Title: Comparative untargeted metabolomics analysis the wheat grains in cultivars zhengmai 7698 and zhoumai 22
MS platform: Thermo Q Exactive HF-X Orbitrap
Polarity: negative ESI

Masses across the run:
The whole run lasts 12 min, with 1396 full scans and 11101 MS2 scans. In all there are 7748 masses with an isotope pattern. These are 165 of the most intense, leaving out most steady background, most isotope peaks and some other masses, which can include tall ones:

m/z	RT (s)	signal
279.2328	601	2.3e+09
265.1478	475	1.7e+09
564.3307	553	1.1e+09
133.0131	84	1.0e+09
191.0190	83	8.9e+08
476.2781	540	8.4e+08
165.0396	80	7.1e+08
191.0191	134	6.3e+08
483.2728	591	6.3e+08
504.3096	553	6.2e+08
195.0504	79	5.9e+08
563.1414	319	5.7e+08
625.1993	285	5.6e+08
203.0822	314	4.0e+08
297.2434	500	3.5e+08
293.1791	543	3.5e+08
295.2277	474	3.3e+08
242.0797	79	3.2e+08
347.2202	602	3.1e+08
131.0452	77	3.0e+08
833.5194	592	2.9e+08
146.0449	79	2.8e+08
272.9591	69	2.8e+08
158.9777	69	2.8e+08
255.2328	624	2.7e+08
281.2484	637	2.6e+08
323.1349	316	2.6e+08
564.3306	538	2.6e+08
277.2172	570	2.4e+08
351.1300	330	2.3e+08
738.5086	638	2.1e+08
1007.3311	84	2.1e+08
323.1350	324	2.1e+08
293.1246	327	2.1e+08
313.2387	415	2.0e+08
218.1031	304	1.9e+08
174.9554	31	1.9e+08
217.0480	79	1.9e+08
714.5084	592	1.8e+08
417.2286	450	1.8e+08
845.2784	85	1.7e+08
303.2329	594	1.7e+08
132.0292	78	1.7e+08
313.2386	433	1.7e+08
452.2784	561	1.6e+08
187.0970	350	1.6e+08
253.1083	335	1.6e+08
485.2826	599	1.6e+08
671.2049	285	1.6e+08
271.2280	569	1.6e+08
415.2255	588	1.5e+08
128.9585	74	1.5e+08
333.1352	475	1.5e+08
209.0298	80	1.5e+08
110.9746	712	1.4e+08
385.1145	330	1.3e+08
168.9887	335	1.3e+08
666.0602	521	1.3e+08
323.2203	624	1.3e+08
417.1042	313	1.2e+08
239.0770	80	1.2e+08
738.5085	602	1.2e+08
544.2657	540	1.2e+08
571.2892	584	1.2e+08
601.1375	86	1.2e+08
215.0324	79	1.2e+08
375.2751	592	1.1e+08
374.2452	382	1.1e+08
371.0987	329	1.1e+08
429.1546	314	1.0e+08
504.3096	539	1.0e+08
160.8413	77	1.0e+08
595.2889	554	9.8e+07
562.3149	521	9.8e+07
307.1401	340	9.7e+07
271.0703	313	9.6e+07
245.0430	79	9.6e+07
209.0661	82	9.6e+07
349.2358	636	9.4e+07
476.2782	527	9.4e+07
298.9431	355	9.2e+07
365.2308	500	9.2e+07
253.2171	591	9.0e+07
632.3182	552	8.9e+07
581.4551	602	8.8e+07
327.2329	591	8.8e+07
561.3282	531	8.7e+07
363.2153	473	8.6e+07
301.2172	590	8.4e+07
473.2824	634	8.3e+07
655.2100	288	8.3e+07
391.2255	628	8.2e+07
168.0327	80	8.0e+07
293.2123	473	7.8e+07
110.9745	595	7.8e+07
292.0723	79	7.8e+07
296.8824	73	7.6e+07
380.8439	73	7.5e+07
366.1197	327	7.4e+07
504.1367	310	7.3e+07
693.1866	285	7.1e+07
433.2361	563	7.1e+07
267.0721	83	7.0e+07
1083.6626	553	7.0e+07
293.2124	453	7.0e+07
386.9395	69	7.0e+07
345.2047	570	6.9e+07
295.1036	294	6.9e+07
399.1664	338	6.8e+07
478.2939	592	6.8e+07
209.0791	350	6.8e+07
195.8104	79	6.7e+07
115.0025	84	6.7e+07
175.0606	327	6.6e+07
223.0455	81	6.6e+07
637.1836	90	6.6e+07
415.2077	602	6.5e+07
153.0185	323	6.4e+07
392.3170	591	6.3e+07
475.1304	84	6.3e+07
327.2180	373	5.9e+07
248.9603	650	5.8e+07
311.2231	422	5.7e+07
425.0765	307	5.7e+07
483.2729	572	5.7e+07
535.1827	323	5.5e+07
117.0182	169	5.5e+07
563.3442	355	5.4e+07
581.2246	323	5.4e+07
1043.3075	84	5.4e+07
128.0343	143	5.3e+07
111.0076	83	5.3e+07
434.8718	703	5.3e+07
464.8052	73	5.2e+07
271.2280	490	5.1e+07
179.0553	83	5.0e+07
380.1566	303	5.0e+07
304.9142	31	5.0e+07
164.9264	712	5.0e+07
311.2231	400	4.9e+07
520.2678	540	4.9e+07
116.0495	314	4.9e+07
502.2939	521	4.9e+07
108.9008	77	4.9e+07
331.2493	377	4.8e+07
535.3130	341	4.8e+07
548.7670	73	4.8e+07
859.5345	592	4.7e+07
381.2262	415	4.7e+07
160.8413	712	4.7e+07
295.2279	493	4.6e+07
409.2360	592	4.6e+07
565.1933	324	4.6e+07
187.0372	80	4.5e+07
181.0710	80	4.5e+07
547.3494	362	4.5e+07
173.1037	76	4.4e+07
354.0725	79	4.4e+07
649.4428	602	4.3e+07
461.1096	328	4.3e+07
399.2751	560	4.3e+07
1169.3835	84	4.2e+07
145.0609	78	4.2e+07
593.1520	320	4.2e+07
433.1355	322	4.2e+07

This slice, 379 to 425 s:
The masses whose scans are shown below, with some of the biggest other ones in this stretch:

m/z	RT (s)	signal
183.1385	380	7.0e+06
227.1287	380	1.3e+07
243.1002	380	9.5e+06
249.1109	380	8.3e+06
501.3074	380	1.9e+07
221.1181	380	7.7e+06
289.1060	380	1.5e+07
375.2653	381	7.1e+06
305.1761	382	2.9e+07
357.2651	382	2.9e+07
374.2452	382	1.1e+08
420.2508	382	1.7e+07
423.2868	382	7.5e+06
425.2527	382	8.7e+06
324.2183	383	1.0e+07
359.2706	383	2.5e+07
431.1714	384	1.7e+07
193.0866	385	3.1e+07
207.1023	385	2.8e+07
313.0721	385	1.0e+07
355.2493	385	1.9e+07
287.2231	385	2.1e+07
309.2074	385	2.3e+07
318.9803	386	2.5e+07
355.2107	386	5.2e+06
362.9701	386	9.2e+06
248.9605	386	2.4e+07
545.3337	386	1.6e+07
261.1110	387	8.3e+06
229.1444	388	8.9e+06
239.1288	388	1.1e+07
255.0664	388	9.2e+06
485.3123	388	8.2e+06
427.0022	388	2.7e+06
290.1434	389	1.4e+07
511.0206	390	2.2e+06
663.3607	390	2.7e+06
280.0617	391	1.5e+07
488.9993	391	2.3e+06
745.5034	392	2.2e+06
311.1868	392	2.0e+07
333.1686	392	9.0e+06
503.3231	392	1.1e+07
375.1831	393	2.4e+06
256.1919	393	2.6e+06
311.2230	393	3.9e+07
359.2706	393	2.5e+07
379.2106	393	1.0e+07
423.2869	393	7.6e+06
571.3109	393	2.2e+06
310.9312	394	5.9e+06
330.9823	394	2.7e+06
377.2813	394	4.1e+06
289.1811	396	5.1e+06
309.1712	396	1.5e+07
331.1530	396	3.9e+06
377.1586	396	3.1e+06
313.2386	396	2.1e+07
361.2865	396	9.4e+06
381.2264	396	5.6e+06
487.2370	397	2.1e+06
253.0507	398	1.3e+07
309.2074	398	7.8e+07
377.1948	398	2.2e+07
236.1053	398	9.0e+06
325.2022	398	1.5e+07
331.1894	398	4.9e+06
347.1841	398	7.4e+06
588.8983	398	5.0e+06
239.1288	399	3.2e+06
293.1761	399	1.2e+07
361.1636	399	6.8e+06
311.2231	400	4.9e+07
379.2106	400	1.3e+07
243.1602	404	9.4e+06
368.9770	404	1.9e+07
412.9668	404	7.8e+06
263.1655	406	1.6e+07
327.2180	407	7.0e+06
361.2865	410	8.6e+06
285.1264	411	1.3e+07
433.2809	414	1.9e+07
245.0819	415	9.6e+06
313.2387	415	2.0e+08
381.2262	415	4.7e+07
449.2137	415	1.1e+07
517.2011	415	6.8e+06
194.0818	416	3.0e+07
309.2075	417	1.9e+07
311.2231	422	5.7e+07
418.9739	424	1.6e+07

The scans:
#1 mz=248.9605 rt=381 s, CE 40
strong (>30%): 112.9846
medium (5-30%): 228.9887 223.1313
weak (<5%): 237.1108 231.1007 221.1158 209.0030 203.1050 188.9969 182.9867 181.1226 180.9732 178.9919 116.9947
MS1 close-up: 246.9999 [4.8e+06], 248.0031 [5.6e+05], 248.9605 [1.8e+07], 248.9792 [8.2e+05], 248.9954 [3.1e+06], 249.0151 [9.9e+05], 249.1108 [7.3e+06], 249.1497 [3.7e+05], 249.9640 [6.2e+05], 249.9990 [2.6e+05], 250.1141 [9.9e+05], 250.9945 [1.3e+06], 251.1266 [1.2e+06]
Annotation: Likely salt cluster ion: C4O4F6Na-. Confidence 0.97.

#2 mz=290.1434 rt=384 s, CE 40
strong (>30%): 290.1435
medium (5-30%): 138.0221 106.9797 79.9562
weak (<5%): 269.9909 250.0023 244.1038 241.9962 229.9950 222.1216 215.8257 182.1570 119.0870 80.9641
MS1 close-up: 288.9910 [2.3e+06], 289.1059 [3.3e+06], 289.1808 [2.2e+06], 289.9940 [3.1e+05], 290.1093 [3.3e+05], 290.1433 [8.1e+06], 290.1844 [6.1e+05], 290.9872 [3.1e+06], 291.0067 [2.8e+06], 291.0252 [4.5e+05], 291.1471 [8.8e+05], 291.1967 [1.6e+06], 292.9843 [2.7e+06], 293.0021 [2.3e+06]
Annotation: Tentative formulas, best first: C13H24NO4S- 0.87. Top candidate: [M-H]- of C13H25NO4S. Assuming C13H24NO4S-: peaks explained: 138.0221 C3H8NO3S-, 106.9797 C2H3O3S-, 80.9641 HO3S-.

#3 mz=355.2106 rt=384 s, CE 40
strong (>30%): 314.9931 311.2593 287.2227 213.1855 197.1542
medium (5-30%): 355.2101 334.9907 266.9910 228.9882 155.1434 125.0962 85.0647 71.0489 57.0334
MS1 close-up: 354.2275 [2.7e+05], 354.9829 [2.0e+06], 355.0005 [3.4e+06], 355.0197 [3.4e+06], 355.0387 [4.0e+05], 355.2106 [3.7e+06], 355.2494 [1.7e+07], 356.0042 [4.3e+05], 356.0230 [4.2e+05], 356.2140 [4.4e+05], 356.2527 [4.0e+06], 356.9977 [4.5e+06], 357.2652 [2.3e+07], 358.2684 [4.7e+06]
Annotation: Best ion formula, uncertain: C17H32NaO6-. Another ion of the same compound would help confirm this. The spectrum may be mixed.

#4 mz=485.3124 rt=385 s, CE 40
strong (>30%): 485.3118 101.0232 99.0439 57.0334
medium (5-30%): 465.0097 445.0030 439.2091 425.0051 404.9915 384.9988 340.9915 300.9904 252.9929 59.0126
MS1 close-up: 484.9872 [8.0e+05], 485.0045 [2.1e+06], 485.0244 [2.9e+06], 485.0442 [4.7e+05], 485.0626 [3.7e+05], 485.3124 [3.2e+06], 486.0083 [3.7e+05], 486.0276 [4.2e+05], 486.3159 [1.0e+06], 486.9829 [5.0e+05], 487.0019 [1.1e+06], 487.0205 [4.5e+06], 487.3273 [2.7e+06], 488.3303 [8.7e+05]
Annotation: No annotation. The spectrum may be mixed.

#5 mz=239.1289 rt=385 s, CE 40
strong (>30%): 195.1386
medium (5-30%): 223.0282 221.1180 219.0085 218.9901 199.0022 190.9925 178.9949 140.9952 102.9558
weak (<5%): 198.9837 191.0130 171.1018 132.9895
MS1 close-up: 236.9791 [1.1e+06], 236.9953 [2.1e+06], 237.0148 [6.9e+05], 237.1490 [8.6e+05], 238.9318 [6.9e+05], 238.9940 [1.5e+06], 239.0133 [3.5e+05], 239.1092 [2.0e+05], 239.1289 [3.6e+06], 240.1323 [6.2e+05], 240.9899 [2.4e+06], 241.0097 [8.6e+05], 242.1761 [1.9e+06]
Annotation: Likely formula C13H20O4 ([M-H]-, ion C13H19O4-). Confidence 0.87.
Assigned peaks: m/z 195.1386 C12H19O2- loss of CO2; m/z 171.1018 C9H15O3- loss of C4H4O

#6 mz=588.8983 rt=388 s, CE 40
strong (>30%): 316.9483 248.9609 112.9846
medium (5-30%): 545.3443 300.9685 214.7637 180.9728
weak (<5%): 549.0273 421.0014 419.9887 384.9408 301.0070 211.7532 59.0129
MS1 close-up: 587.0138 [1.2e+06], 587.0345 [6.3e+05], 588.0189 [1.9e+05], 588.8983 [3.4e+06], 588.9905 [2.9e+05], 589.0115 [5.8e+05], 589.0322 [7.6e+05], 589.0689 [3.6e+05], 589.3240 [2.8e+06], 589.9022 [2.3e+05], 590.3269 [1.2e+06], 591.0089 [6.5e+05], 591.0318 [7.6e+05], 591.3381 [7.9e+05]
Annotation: Reads as inorganic or metal-containing ion. Confidence 0.80. The spectrum may be mixed.

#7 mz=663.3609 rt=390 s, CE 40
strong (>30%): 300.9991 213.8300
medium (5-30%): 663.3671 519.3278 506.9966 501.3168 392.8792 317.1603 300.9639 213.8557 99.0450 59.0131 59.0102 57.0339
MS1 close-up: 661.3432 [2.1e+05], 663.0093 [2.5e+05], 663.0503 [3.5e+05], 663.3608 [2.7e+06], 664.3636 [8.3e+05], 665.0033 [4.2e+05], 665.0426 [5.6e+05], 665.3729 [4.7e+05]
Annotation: No confident match or formula.

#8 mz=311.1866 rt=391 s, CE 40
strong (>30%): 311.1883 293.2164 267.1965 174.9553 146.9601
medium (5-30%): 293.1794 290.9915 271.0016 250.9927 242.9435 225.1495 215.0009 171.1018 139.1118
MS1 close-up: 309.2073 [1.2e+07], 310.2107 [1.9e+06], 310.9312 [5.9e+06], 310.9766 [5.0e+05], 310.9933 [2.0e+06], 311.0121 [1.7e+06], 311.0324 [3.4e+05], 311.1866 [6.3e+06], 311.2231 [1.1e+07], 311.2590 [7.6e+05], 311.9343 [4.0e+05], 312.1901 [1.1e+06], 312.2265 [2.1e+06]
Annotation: Best ion formula, uncertain: C17H27O5-. Another ion of the same compound would help confirm this. The spectrum may be mixed.

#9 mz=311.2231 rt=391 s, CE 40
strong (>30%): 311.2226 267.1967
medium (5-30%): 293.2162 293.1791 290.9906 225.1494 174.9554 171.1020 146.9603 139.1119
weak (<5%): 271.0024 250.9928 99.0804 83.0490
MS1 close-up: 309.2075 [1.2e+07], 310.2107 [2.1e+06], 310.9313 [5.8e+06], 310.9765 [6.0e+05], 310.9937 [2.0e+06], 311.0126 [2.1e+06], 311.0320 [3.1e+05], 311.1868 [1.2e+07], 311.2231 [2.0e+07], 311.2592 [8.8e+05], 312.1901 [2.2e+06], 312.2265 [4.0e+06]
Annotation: Likely formula C18H32O4 ([M-H]-, ion C18H31O4-). The spectrum may be mixed.

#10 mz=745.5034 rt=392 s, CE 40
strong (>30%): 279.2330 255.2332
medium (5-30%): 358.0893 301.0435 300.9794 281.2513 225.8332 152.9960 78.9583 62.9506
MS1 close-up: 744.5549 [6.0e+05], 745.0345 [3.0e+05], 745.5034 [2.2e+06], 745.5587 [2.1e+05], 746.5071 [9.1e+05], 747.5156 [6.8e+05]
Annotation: The ion is C40H74O10P-. A better scan would help confirm this.

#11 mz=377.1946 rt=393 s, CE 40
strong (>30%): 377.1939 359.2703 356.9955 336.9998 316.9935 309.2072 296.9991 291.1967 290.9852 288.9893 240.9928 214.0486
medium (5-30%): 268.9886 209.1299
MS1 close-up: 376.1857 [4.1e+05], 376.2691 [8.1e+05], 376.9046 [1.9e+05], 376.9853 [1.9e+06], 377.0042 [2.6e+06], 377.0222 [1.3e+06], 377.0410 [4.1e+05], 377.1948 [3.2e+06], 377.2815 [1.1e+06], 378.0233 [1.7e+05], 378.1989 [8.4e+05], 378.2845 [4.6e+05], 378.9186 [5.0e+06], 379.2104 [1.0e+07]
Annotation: The ion is C19H30NaO6-. Another ion of the same compound would help confirm this. The spectrum may be mixed.

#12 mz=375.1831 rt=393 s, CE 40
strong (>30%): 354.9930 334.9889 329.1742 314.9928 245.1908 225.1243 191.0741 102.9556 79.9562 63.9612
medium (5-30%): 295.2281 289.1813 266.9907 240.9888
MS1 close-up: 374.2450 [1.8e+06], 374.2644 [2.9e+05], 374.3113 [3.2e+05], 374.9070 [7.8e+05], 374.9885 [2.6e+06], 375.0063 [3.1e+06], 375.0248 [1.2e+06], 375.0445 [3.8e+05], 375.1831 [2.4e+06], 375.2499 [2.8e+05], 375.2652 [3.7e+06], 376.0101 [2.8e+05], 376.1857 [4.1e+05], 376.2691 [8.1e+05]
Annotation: Mass differences fit CH2O2 to 329.1742. The spectrum may be mixed.

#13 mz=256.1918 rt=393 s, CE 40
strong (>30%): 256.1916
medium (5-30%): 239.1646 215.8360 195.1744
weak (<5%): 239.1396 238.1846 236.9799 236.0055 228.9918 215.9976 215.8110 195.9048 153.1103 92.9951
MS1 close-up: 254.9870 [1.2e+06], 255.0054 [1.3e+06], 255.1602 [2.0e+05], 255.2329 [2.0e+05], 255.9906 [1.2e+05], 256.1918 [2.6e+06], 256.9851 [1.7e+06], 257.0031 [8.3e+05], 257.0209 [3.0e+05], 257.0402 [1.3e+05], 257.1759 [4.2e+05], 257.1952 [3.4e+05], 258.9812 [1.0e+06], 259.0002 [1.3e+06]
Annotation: Likely formula C14H27NO3 ([M-H]-, ion C14H26NO3-). Confidence 0.94. Likely class: Fatty Acyls.
Candidates for C14H27NO3 [M-H]-, with the chance of each: 20% 14-amino-14-oxotetradecanoic acid, NC(=O)CCCCCCCCCCCCC(=O)O (in silico); 80% not listed
Assigned peaks: m/z 256.1916 C14H26NO3- (precursor); m/z 239.1646 C14H23O3- loss of NH3; m/z 195.1744 C13H23O- loss of CH3NO2

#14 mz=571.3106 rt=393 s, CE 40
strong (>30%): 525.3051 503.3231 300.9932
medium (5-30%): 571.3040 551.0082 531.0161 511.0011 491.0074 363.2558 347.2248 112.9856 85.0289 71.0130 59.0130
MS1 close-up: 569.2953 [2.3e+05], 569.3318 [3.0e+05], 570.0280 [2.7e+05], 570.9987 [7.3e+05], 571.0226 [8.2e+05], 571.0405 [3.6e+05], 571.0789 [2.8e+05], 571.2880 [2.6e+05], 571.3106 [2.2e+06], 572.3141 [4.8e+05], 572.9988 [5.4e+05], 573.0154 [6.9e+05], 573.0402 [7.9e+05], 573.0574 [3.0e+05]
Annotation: Best ion formula, uncertain: C27H48NaO11-. Another ion of the same compound would help confirm this. The spectrum may be mixed.

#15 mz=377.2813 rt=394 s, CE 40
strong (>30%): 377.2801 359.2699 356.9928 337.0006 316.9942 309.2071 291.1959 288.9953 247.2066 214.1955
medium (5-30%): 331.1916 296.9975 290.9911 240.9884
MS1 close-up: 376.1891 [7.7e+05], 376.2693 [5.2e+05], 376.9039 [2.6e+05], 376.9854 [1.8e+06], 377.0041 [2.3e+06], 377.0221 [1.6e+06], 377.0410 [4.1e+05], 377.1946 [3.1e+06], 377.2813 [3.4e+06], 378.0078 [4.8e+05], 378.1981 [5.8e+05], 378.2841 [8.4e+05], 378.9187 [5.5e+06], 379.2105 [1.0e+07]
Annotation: Not annotated. The spectrum may be mixed.

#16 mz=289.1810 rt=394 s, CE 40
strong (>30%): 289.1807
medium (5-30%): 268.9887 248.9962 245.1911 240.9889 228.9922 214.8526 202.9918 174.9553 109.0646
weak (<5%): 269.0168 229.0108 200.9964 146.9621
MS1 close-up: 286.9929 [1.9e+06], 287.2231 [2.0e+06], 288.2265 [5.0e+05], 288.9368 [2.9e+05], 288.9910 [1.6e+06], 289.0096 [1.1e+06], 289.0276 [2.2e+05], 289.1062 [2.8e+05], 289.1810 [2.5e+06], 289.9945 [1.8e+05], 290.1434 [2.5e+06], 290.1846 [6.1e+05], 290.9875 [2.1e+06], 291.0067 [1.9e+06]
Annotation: The ion is C18H25O3-. Another ion of the same compound would help confirm this. The spectrum may be mixed.

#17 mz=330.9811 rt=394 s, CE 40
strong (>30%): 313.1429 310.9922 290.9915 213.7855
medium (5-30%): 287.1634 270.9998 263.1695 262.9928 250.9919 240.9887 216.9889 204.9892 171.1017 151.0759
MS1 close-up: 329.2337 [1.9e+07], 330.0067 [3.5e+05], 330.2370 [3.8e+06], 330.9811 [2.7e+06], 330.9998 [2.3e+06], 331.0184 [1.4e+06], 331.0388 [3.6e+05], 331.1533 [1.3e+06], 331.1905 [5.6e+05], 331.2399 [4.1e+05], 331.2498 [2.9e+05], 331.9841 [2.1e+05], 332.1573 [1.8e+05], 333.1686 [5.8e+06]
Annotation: No confident match or formula. The spectrum may be mixed.

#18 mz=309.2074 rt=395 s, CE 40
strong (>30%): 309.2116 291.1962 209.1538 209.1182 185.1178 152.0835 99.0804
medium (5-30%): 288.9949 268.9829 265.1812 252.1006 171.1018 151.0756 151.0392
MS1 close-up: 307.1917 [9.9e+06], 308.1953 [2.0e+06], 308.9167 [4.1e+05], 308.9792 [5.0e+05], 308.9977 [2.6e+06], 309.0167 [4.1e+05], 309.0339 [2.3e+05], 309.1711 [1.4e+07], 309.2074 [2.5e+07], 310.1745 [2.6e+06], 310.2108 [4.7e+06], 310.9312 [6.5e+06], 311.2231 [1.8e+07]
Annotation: Unknown.

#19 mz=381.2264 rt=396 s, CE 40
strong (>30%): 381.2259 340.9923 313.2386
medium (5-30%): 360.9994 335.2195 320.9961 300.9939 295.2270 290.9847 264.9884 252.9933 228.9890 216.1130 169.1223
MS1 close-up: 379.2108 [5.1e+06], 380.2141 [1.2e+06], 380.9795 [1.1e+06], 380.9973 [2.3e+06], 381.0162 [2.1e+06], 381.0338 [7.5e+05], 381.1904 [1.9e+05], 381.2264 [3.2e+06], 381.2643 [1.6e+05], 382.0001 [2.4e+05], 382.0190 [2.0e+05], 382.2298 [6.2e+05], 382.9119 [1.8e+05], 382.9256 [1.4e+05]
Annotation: Best ion formula, uncertain: C19H34NaO6-. Another ion of the same compound would help confirm this. The spectrum may be mixed.

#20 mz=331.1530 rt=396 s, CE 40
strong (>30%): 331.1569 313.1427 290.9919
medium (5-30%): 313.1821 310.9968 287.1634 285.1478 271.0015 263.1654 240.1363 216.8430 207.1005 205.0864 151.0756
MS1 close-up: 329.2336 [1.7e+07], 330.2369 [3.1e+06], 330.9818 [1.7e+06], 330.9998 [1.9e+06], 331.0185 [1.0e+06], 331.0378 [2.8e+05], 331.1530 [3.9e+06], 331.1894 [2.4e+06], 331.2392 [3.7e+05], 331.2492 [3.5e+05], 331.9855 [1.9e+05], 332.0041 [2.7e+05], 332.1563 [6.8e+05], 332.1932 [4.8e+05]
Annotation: Unassigned. The spectrum may be mixed.

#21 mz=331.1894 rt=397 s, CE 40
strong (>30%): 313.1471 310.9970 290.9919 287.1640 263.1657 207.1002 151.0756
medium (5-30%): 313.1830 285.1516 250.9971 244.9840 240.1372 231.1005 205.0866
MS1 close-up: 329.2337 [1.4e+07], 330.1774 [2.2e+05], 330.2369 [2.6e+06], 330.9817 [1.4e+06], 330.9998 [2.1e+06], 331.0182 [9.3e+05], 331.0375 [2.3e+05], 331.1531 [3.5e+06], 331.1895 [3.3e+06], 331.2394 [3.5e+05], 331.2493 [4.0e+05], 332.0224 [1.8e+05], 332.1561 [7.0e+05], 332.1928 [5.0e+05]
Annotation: Unassigned. The spectrum may be mixed.

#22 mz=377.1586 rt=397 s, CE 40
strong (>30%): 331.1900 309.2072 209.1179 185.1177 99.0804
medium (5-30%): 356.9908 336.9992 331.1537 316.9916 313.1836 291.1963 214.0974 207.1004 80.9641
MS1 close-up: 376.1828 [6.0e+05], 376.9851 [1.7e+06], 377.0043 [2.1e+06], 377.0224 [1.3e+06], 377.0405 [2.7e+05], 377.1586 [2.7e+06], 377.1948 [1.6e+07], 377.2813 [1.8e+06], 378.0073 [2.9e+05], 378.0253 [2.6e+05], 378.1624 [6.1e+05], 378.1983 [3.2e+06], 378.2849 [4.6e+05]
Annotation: The ion is C18H24F3O5-. Another ion of the same compound would help confirm this. The spectrum may be mixed.

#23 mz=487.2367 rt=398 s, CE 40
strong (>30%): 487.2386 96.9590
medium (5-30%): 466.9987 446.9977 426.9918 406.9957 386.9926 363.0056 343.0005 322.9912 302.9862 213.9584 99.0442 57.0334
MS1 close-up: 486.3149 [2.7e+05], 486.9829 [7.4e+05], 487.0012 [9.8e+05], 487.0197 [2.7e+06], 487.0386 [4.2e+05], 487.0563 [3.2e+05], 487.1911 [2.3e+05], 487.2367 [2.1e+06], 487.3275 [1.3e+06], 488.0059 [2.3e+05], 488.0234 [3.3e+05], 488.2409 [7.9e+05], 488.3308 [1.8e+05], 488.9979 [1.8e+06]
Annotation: Unassigned. The spectrum may be mixed.

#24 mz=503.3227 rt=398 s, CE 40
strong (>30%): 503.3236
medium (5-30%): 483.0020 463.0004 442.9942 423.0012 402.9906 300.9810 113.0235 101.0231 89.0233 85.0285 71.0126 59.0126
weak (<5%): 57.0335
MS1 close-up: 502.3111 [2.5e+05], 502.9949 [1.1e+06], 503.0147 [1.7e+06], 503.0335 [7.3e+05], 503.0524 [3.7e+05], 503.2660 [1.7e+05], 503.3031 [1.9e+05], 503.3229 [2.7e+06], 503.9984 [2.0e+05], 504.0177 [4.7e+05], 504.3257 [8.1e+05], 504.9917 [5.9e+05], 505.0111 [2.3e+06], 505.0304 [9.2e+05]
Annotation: Not annotated. The spectrum may be mixed.

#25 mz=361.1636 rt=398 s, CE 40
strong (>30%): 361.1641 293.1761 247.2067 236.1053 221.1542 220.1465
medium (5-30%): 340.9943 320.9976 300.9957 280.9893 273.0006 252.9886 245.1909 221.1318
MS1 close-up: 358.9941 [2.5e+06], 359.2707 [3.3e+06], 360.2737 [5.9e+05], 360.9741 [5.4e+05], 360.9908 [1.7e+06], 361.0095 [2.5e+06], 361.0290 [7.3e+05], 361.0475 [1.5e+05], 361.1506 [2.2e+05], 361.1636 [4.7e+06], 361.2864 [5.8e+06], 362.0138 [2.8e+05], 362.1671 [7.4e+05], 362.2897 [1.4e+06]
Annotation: The ion is C18H26NaO6-. Another ion of the same compound would help confirm this. The spectrum may be mixed.

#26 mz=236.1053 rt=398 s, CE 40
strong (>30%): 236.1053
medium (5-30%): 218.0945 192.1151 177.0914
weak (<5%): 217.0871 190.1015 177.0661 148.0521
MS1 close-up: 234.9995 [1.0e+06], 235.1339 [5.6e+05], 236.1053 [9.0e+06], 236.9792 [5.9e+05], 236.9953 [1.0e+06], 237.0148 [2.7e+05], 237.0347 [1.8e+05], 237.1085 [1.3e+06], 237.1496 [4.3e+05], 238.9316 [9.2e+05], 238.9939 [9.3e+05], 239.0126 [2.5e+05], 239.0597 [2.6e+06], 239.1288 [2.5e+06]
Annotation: Mass differences fit CO2 to 192.1151. Tentative formulas, best first: C10H19ClNO3- 0.13.

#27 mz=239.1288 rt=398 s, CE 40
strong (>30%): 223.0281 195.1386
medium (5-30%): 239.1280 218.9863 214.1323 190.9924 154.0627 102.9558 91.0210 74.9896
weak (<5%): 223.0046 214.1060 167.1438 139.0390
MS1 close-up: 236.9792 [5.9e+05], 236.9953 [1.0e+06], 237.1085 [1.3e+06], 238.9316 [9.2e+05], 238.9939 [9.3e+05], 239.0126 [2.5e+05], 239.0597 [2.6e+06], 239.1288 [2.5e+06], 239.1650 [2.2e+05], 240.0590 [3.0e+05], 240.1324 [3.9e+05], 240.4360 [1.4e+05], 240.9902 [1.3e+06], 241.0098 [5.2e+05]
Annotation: Best ion formula, uncertain: C13H19O4-. The call may need more than this one scan. Some main peaks are unassigned, so the spectrum may be mixed. The spectrum may be mixed.

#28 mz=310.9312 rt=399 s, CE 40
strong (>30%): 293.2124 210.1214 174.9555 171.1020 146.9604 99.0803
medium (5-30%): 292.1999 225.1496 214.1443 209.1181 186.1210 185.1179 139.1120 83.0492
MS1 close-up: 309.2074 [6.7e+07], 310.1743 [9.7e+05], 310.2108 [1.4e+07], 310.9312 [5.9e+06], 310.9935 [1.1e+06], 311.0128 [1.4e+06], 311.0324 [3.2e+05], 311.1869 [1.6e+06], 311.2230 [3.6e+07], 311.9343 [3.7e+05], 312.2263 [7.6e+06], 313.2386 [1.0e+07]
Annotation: Reads as inorganic or metal-containing ion. A better scan would help confirm this. Confidence 0.78. The spectrum may be mixed.

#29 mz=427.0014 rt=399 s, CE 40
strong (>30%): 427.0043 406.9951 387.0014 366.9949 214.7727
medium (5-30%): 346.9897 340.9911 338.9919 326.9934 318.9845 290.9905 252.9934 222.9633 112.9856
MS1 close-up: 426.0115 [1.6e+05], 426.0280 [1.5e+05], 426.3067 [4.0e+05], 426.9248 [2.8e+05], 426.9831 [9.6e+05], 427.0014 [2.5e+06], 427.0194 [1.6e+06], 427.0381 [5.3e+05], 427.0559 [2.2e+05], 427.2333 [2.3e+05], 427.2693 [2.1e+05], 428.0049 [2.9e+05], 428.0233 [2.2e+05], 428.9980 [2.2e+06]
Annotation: Reads as metal adduct ion. Confidence 0.52. The spectrum may be mixed.

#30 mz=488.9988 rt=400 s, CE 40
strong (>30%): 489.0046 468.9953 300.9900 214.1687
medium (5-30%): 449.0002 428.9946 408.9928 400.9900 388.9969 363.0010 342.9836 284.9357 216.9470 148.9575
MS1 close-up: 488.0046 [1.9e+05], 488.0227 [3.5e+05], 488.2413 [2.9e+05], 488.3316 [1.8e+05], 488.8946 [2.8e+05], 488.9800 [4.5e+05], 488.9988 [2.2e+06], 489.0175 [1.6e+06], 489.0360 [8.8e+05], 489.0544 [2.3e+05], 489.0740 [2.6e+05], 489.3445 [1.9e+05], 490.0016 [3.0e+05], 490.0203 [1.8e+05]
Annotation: Unknown. The spectrum may be mixed.

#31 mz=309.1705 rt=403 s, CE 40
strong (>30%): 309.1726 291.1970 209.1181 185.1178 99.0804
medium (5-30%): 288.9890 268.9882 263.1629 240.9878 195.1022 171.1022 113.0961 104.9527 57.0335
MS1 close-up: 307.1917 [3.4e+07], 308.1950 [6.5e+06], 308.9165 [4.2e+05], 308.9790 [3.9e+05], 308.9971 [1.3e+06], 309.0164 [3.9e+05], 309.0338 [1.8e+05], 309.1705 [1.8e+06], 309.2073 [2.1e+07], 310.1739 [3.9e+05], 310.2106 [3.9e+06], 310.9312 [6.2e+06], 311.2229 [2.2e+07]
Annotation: Best ion formula, uncertain: C17H25O5-. A better scan would help confirm this. The spectrum may be mixed.

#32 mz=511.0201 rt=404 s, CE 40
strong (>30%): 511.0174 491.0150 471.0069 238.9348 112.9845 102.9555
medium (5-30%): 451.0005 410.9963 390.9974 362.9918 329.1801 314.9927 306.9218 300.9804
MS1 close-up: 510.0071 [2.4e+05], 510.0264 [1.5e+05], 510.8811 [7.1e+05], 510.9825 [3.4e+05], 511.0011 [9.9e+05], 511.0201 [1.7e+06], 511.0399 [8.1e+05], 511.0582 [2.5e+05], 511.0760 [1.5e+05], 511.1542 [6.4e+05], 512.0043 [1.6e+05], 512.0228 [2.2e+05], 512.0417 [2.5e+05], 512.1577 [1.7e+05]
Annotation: Reads as inorganic or metal-containing ion. Confidence 0.80. The spectrum may be mixed.

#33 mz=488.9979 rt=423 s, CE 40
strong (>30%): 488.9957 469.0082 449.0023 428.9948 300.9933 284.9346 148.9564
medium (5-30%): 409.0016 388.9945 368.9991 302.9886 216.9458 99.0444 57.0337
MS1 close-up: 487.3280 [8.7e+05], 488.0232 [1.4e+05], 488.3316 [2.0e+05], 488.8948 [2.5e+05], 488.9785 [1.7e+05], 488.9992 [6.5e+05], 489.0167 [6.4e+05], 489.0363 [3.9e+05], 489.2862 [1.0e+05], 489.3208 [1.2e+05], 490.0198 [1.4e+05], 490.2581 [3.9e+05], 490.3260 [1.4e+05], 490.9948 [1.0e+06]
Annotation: No annotation. The spectrum may be mixed.

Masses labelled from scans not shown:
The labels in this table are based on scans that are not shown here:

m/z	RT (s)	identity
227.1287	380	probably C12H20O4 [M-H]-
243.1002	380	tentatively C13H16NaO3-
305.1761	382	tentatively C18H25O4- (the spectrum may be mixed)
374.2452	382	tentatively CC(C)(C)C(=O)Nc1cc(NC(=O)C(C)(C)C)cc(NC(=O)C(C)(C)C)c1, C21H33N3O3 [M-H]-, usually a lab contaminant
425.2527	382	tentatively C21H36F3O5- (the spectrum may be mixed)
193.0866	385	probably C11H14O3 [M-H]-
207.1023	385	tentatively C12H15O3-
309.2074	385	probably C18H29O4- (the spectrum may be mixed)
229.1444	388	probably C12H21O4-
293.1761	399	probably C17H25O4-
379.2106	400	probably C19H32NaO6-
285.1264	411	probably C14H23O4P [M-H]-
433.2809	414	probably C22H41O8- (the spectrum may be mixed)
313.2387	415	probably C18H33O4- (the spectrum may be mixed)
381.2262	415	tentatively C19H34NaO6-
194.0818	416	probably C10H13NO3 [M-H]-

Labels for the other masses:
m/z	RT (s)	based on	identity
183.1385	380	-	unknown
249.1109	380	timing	probably [M+Na-2H]- of the molecule that gives 227.1287 (C12H20O4)
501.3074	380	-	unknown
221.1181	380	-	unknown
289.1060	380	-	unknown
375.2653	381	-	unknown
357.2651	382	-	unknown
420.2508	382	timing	probably [M+HCOO]- of the molecule that gives 374.2452 (C21H33N3O3), usually a lab contaminant
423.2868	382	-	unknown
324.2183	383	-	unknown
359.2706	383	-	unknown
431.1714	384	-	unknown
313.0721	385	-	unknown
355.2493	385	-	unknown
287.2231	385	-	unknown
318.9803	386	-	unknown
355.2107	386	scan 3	tentatively C17H32NaO6- (the spectrum may be mixed)
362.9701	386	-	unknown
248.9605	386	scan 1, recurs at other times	probably a salt cluster ion (perhaps background, or a peak's tail)
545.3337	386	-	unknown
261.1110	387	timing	probably [M+Na-2H]- of the molecule that gives 239.1288 (C13H20O4)
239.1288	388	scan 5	probably C13H20O4 [M-H]-
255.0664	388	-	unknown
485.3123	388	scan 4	unknown
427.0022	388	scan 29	probably a metal adduct ion
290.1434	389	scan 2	unknown
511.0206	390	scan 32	probably an inorganic or metal-containing ion
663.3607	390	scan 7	unknown
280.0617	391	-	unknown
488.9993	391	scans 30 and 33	unknown
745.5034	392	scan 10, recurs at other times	probably C40H74O10P- (perhaps background, or a peak's tail)
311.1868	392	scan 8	tentatively C17H27O5- (the spectrum may be mixed)
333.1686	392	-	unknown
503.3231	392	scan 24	unknown
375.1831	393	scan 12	unknown
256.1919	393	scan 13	probably C14H27NO3 [M-H]-
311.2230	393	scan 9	probably C18H32O4 [M-H]- (the spectrum may be mixed)
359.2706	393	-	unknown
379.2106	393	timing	probably [M-H+HCOONa]- of the molecule that gives 311.2230 (C18H32O4)
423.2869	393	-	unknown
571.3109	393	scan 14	tentatively C27H48NaO11- (the spectrum may be mixed)
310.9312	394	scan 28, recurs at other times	probably an inorganic or metal-containing ion (perhaps background, or a peak's tail)
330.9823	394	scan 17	unknown
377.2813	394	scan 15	unknown
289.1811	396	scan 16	probably C18H25O3- (the spectrum may be mixed)
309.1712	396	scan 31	tentatively C17H25O5- (the spectrum may be mixed)
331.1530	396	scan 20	unknown
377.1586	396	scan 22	probably C18H24F3O5- (the spectrum may be mixed)
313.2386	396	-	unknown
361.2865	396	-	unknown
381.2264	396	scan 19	tentatively C19H34NaO6- (the spectrum may be mixed)
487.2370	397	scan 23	unknown
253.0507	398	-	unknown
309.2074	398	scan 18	unknown
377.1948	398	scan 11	probably C19H30NaO6- (the spectrum may be mixed)
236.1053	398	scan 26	unknown
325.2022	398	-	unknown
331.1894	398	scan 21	unknown
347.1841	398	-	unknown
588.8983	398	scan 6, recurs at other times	probably an inorganic or metal-containing ion (perhaps background, or a peak's tail)
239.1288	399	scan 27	tentatively C13H19O4- (the spectrum may be mixed)
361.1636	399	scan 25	probably C18H26NaO6- (the spectrum may be mixed)
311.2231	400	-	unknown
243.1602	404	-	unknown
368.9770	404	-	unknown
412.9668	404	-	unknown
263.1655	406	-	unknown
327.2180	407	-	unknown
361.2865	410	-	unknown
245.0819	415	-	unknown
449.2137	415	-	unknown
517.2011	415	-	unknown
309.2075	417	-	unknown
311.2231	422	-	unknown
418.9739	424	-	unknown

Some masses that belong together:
- At 380 s, 2 masses probably come from one molecule, C12H20O4: 227.1287 [M-H]- and 249.1109 [M+Na-2H]-.
- At 382 s, 2 masses probably come from one molecule, tentatively CC(C)(C)C(=O)Nc1cc(NC(=O)C(C)(C)C)cc(NC(=O)C(C)(C)C)c1 (C21H33N3O3), usually a lab contaminant: 374.2452 [M-H]- and 420.2508 [M+HCOO]-.
- At 388 s, 2 masses probably come from one molecule, C13H20O4: 239.1288 [M-H]- and 261.1110 [M+Na-2H]-.
- At 393 s, 2 masses probably come from one molecule, C18H32O4: 311.2230 [M-H]- and 379.2106 [M-H+HCOONa]-.